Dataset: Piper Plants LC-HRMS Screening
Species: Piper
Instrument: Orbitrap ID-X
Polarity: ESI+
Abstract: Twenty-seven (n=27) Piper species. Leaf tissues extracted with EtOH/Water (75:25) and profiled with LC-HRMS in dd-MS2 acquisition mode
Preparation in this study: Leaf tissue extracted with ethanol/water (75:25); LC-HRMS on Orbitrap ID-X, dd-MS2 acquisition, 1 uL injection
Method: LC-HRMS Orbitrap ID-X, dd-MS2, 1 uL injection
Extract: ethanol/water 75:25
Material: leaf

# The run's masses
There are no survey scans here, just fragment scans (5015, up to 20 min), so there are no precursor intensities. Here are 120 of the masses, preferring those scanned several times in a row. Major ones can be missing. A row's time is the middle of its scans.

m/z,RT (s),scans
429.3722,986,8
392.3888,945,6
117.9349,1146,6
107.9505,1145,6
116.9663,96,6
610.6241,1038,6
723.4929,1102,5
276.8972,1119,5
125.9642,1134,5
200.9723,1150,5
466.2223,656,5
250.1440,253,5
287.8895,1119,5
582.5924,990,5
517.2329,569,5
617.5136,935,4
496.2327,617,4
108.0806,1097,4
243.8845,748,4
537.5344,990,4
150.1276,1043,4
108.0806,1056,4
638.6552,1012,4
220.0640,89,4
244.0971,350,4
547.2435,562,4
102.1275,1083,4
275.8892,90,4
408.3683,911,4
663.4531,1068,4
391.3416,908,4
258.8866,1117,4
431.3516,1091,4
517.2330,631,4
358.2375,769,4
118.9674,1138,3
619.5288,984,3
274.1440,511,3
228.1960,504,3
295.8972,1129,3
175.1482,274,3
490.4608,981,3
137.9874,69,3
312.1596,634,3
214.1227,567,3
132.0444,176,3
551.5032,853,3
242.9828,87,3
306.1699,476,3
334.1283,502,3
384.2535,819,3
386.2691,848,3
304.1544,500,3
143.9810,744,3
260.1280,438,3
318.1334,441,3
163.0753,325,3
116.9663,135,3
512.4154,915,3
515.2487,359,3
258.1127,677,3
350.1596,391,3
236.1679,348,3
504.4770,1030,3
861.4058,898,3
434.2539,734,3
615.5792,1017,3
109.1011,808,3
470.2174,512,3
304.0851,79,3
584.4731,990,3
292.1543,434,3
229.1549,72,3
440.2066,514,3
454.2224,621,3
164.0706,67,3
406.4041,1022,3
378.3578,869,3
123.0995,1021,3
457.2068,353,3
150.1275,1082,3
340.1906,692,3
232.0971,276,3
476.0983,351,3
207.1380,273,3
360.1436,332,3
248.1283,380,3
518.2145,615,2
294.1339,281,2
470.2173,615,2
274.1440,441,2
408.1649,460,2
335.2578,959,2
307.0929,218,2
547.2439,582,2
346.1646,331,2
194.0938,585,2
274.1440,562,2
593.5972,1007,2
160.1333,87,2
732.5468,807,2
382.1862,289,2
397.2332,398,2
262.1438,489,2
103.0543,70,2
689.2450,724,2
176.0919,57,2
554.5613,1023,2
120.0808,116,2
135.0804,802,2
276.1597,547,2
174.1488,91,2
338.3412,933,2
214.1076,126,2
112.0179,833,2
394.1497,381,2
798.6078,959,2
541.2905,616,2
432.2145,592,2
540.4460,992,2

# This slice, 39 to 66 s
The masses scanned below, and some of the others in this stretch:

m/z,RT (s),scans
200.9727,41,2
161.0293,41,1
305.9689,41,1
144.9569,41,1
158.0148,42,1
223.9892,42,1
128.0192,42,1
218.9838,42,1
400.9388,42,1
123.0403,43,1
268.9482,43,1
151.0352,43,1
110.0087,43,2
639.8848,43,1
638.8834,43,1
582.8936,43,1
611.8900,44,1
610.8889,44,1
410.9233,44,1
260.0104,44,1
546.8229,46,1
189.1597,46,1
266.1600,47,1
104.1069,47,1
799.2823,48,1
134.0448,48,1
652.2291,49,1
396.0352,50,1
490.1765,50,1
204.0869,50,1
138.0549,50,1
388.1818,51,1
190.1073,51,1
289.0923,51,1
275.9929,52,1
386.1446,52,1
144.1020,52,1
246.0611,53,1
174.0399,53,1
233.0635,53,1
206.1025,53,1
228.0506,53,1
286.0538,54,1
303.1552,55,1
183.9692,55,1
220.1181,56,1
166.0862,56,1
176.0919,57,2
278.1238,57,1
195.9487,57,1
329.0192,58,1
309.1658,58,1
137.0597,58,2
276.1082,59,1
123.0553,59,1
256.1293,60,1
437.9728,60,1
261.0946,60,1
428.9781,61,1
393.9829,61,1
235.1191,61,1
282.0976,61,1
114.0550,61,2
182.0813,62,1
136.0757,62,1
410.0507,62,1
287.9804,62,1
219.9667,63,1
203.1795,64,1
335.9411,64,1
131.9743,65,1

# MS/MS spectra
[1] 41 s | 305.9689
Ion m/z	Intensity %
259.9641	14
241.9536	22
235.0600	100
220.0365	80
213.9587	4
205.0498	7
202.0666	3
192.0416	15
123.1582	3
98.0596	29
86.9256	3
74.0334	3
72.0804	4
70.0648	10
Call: Precursor loses CH2O2 to 259.9641. By mass alone: 98.0596 C5H8NO+, 70.0648 C4H8N+. Formula: undetermined. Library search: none.

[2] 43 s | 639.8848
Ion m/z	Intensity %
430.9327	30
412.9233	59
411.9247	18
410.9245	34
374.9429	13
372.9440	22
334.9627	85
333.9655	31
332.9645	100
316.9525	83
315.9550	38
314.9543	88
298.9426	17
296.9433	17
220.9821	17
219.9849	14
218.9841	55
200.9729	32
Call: Reads as inorganic or metal-containing ion. Estimated probability 0.80.

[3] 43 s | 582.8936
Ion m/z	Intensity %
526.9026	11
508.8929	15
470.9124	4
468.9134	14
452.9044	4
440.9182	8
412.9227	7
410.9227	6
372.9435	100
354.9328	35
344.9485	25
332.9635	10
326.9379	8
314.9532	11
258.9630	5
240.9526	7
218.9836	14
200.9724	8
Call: Reads as inorganic or metal-containing ion. Estimated probability 0.80.

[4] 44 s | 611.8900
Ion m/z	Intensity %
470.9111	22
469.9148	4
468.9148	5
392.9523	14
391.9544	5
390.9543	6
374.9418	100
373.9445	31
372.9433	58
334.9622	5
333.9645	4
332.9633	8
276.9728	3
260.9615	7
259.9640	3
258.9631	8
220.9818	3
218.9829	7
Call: Reads as inorganic or metal-containing ion. Estimated probability 0.80.

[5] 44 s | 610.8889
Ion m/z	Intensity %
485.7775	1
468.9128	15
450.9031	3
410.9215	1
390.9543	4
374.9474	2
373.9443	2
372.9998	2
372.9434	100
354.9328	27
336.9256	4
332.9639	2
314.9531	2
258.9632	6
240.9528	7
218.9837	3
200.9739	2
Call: Reads as inorganic or metal-containing ion. Estimated probability 0.80.

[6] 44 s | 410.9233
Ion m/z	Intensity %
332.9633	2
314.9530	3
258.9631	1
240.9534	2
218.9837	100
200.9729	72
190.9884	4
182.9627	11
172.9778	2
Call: Reads as inorganic or metal-containing ion. Estimated probability 0.80.

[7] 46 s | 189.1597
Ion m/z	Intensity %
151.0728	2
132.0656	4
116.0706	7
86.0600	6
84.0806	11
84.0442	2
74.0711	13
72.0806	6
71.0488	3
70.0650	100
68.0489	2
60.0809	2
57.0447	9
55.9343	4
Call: Ion formula C9H21N2O2+; adduct and structure open. Estimated probability 0.99. Class: Carboxylic acids and derivatives.

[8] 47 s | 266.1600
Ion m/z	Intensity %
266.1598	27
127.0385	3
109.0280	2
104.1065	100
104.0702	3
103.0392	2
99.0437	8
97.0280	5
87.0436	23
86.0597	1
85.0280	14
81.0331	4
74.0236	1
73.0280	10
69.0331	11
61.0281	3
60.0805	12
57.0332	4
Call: Likely formula C11H24NO6 ([M]+, ion C11H24NO6+). Estimated probability 0.94. Class: Organooxygen compounds.
Possible structures for C11H24NO6 [M]+ (probability): C[N+](C)(C)CCOC1OC(CO)C(O)C(O)C1O (49%); C[N+](C)(C)CCOC1(CO)OC(CO)C(O)C1O (in silico) (5%); none of these (46%)

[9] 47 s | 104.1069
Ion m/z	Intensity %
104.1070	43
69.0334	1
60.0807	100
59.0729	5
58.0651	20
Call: Best structure, with high confidence: Choline, C[N+](C)(C)CCO (C5H14NO, [M]+). Estimated probability 0.93. Class: Organonitrogen compounds.
Possible structures for C5H14NO [M]+ (probability): Choline, C[N+](C)(C)CCO (93%); none of these (7%)

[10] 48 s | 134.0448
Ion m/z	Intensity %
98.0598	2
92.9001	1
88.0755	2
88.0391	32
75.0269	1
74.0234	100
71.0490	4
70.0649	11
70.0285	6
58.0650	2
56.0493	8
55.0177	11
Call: Aspartic acid, C4H7NO4, [M+H]+, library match (level 2). SMILES NC(CC(=O)O)C(=O)O. Compound class: Carboxylic acids and derivatives.

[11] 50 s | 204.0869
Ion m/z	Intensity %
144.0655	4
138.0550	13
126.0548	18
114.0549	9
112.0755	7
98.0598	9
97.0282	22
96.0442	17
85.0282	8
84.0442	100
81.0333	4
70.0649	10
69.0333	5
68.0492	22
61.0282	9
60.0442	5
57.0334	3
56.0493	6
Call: Ion formula C8H14NO5+; adduct and structure open. Estimated probability 1.00.

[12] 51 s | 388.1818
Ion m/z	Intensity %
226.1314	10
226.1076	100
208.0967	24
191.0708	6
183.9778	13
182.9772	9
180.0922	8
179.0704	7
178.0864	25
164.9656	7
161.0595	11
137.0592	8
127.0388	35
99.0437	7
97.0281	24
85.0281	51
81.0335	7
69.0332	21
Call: Tentative composition C14H30NO11+. Estimated probability 0.89.

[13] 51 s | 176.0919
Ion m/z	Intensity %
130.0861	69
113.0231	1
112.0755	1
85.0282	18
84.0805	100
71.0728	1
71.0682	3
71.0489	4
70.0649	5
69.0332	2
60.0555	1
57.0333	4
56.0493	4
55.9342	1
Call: Likely formula C7H13NO4 ([M+H]+, ion C7H14NO4+). Estimated probability 0.99. Class: Carboxylic acids and derivatives.

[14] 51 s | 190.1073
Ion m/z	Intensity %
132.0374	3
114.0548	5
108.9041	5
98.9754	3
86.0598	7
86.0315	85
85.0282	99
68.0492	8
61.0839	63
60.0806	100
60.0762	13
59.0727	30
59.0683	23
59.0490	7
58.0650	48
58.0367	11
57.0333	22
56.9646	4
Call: Ion formula C8H16NO4+; adduct and structure open. Estimated probability 1.00.

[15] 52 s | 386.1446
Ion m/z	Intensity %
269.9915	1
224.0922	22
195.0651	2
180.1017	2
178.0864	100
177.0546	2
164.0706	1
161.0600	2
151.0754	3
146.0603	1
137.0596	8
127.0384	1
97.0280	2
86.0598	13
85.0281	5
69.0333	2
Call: Ion formula C17H24NO9+; adduct and structure open. Estimated probability 1.00.

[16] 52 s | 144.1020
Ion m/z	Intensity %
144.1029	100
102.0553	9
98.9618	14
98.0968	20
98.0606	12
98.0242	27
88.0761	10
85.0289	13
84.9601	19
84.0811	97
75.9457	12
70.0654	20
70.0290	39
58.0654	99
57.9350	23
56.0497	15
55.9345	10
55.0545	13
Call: Ion formula C7H14NO2+; adduct and structure open. Estimated probability 0.98.

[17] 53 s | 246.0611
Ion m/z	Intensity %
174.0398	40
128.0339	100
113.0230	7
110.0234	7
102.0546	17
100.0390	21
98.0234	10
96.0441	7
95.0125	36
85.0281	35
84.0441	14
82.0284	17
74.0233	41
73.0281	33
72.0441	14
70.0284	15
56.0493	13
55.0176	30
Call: Ion formula C9H12NO7+; adduct and structure open. Estimated probability 0.96. Class: Carboxylic acids and derivatives.

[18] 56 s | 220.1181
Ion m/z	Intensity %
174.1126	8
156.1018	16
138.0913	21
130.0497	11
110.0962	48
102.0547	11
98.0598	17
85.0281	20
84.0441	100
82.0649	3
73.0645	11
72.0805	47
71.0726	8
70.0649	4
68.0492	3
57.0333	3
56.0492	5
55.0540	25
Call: Likely formula C9H17NO5 ([M+H]+, ion C9H18NO5+). Estimated probability 1.00.

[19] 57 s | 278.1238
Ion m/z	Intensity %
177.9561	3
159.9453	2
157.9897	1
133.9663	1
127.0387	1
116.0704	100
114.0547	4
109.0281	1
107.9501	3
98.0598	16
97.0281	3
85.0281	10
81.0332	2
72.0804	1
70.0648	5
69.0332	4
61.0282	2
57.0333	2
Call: Likely formula C11H19NO7 ([M+H]+, ion C11H20NO7+). Estimated probability 0.97. Class: Organooxygen compounds.

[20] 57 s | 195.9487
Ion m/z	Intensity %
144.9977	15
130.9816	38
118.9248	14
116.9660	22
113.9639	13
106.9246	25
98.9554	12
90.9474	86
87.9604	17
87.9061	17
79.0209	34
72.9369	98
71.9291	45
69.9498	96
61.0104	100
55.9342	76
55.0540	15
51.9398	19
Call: Reads as inorganic or metal-containing ion. Estimated probability 0.80.

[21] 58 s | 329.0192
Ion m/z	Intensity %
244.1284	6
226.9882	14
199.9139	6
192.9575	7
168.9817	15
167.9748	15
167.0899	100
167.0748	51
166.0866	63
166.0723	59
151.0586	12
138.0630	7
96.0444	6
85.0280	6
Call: By mass alone: 96.0444 C5H6NO+, 85.0280 C4H5O2+. Formula: undetermined. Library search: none.

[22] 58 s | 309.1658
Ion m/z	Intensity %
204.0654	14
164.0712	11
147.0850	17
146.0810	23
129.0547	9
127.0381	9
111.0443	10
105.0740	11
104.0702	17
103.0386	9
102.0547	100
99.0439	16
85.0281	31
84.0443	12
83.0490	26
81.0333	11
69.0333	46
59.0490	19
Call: By mass alone: 146.0810 C6H12NO3+, 102.0547 C4H8NO2+, 85.0281 C4H5O2+, 83.0490 C5H7O+, 69.0333 C4H5O+. Tentative formulas, best first: C12H25N2O7+ 0.55. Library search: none.

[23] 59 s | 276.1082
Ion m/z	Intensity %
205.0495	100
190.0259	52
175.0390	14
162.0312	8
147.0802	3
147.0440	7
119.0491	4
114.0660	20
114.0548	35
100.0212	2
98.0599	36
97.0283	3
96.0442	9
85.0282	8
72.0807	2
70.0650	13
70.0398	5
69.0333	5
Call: Precursor loses C6H10O5 to 114.0548. Tentative composition C11H18NO7+. Estimated probability 0.61.
Possible structures for C11H17NO7 [M+H]+ (probability): Sarmentosin, N#CC(=CCOC1OC(CO)C(O)C(O)C1O)CO (20%); CC1(COC2OC(CO)C(O)C(O)C2O)OC1C#N (6%); Sutherlandin, N#CC=C(CO)COC1OC(CO)C(O)C(O)C1O (6%); none of these (68%)

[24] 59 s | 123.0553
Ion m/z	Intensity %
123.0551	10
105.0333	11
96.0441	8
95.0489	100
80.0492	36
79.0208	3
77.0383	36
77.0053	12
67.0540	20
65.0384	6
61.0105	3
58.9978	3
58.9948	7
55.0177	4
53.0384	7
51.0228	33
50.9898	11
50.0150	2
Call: Precursor loses HNCO to 80.0492. Likely formula C6H6N2O ([M+H]+, ion C6H7N2O+).

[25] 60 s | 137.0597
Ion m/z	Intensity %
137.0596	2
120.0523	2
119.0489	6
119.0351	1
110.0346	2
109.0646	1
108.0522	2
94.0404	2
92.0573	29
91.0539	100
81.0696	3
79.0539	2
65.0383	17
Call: Ion formula C8H9O2+; adduct and structure open. May be an in-source fragment. Estimated probability 1.00.

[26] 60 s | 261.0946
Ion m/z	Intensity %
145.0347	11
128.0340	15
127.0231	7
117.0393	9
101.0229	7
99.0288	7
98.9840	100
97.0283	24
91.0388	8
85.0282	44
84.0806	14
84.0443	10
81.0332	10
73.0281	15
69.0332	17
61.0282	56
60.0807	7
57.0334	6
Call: By mass alone: 128.0340 C5H6NO3+, 97.0283 C5H5O2+, 85.0282 C4H5O2+, 69.0332 C4H5O+, 61.0282 C2H5O2+. Often a marker: 85.0282 (the acylcarnitine marker); isomers are possible. Formula: undetermined. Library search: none.

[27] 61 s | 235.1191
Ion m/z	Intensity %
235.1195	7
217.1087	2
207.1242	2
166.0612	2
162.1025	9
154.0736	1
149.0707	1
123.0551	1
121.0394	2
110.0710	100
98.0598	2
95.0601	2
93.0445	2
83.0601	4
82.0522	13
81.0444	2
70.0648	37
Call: Cyclo(his-pro), C11H14N4O2, [M+H]+, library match (level 2). SMILES O=C1NC(Cc2cnc[nH]2)C(=O)N2CCCC12. Belongs to Organic acids and derivatives / Carboxylic acids and derivatives.

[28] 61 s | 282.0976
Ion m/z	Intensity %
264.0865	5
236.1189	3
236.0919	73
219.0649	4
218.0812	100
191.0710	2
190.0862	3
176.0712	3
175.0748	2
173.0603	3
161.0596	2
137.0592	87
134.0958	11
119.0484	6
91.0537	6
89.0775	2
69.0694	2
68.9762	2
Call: Likely formula C13H15NO6 ([M+H]+, ion C13H16NO6+). Estimated probability 0.95.
Possible structures for C13H15NO6 [M+H]+ (probability): O=C(O)CCC(=NCCc1ccc(O)c(O)c1)C(=O)O (in silico) (9%); O=C(O)C(Cc1ccc(O)c(O)c1)N1CC(O)CC1=O (8%); O=C(CCC(=O)C(=O)O)NCCc1ccc(O)c(O)c1 (in silico) (4%); C=CC1=C(C=CO)C(=O)N(C(CCC(=O)O)C(=O)O)C1 (3%); none of these (76%)

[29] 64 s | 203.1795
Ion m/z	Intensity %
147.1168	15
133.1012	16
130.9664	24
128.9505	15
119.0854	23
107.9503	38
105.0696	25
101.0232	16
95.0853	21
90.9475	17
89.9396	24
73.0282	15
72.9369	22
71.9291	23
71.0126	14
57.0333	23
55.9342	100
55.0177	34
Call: Precursor loses C4H8 to 147.1168. Tentative composition C15H23+. Much of the strong signal is not assigned to this ion.

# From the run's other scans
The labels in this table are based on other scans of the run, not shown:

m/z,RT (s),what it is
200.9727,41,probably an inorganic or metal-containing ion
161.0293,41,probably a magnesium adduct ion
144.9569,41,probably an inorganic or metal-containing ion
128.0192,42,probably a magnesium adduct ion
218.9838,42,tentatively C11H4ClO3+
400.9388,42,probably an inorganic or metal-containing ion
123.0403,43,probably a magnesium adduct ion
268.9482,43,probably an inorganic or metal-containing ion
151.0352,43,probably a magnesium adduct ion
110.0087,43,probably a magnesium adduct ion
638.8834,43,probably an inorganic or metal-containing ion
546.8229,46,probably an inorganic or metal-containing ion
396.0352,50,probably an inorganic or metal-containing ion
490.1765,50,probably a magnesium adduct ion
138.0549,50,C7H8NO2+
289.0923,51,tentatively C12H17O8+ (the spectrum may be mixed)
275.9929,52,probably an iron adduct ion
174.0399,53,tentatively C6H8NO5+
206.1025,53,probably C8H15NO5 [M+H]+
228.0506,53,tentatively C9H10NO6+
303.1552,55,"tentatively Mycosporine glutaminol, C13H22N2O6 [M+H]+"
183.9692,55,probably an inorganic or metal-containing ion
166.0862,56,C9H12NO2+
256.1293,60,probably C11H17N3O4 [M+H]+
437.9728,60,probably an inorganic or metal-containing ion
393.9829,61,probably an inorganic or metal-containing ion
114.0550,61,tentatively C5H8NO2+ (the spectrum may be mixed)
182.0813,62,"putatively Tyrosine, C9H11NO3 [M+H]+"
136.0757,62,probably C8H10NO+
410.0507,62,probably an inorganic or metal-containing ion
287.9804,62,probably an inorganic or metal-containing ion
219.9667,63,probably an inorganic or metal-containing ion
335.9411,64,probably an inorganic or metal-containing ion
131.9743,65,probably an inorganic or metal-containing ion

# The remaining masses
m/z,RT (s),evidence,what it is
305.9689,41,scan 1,unknown
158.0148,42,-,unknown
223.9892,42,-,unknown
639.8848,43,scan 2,probably an inorganic or metal-containing ion
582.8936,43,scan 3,probably an inorganic or metal-containing ion
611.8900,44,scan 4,probably an inorganic or metal-containing ion
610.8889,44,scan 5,probably an inorganic or metal-containing ion
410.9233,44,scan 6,probably an inorganic or metal-containing ion
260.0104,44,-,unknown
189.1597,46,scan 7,C9H21N2O2+
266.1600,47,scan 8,probably C11H24NO6 [M]+
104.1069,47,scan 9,"Choline, C5H14NO [M]+"
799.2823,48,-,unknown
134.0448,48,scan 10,"putatively Aspartic acid, C4H7NO4 [M+H]+"
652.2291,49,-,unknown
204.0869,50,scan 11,C8H14NO5+
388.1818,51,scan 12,tentatively C14H30NO11+
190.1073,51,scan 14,C8H16NO4+
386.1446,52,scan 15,C17H24NO9+
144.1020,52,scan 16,C7H14NO2+
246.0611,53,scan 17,C9H12NO7+
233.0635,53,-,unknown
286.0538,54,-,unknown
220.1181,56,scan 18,probably C9H17NO5 [M+H]+
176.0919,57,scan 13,probably C7H13NO4 [M+H]+
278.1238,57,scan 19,probably C11H19NO7 [M+H]+
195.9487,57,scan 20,probably an inorganic or metal-containing ion
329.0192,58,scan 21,unknown
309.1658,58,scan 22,unknown
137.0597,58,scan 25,C8H9O2+
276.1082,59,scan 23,tentatively C11H18NO7+
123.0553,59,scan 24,probably C6H6N2O [M+H]+
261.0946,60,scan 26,unknown
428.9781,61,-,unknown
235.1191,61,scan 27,"putatively Cyclo(his-pro), C11H14N4O2 [M+H]+"
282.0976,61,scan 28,probably C13H15NO6 [M+H]+
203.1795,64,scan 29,tentatively C15H23+ (the spectrum may be mixed)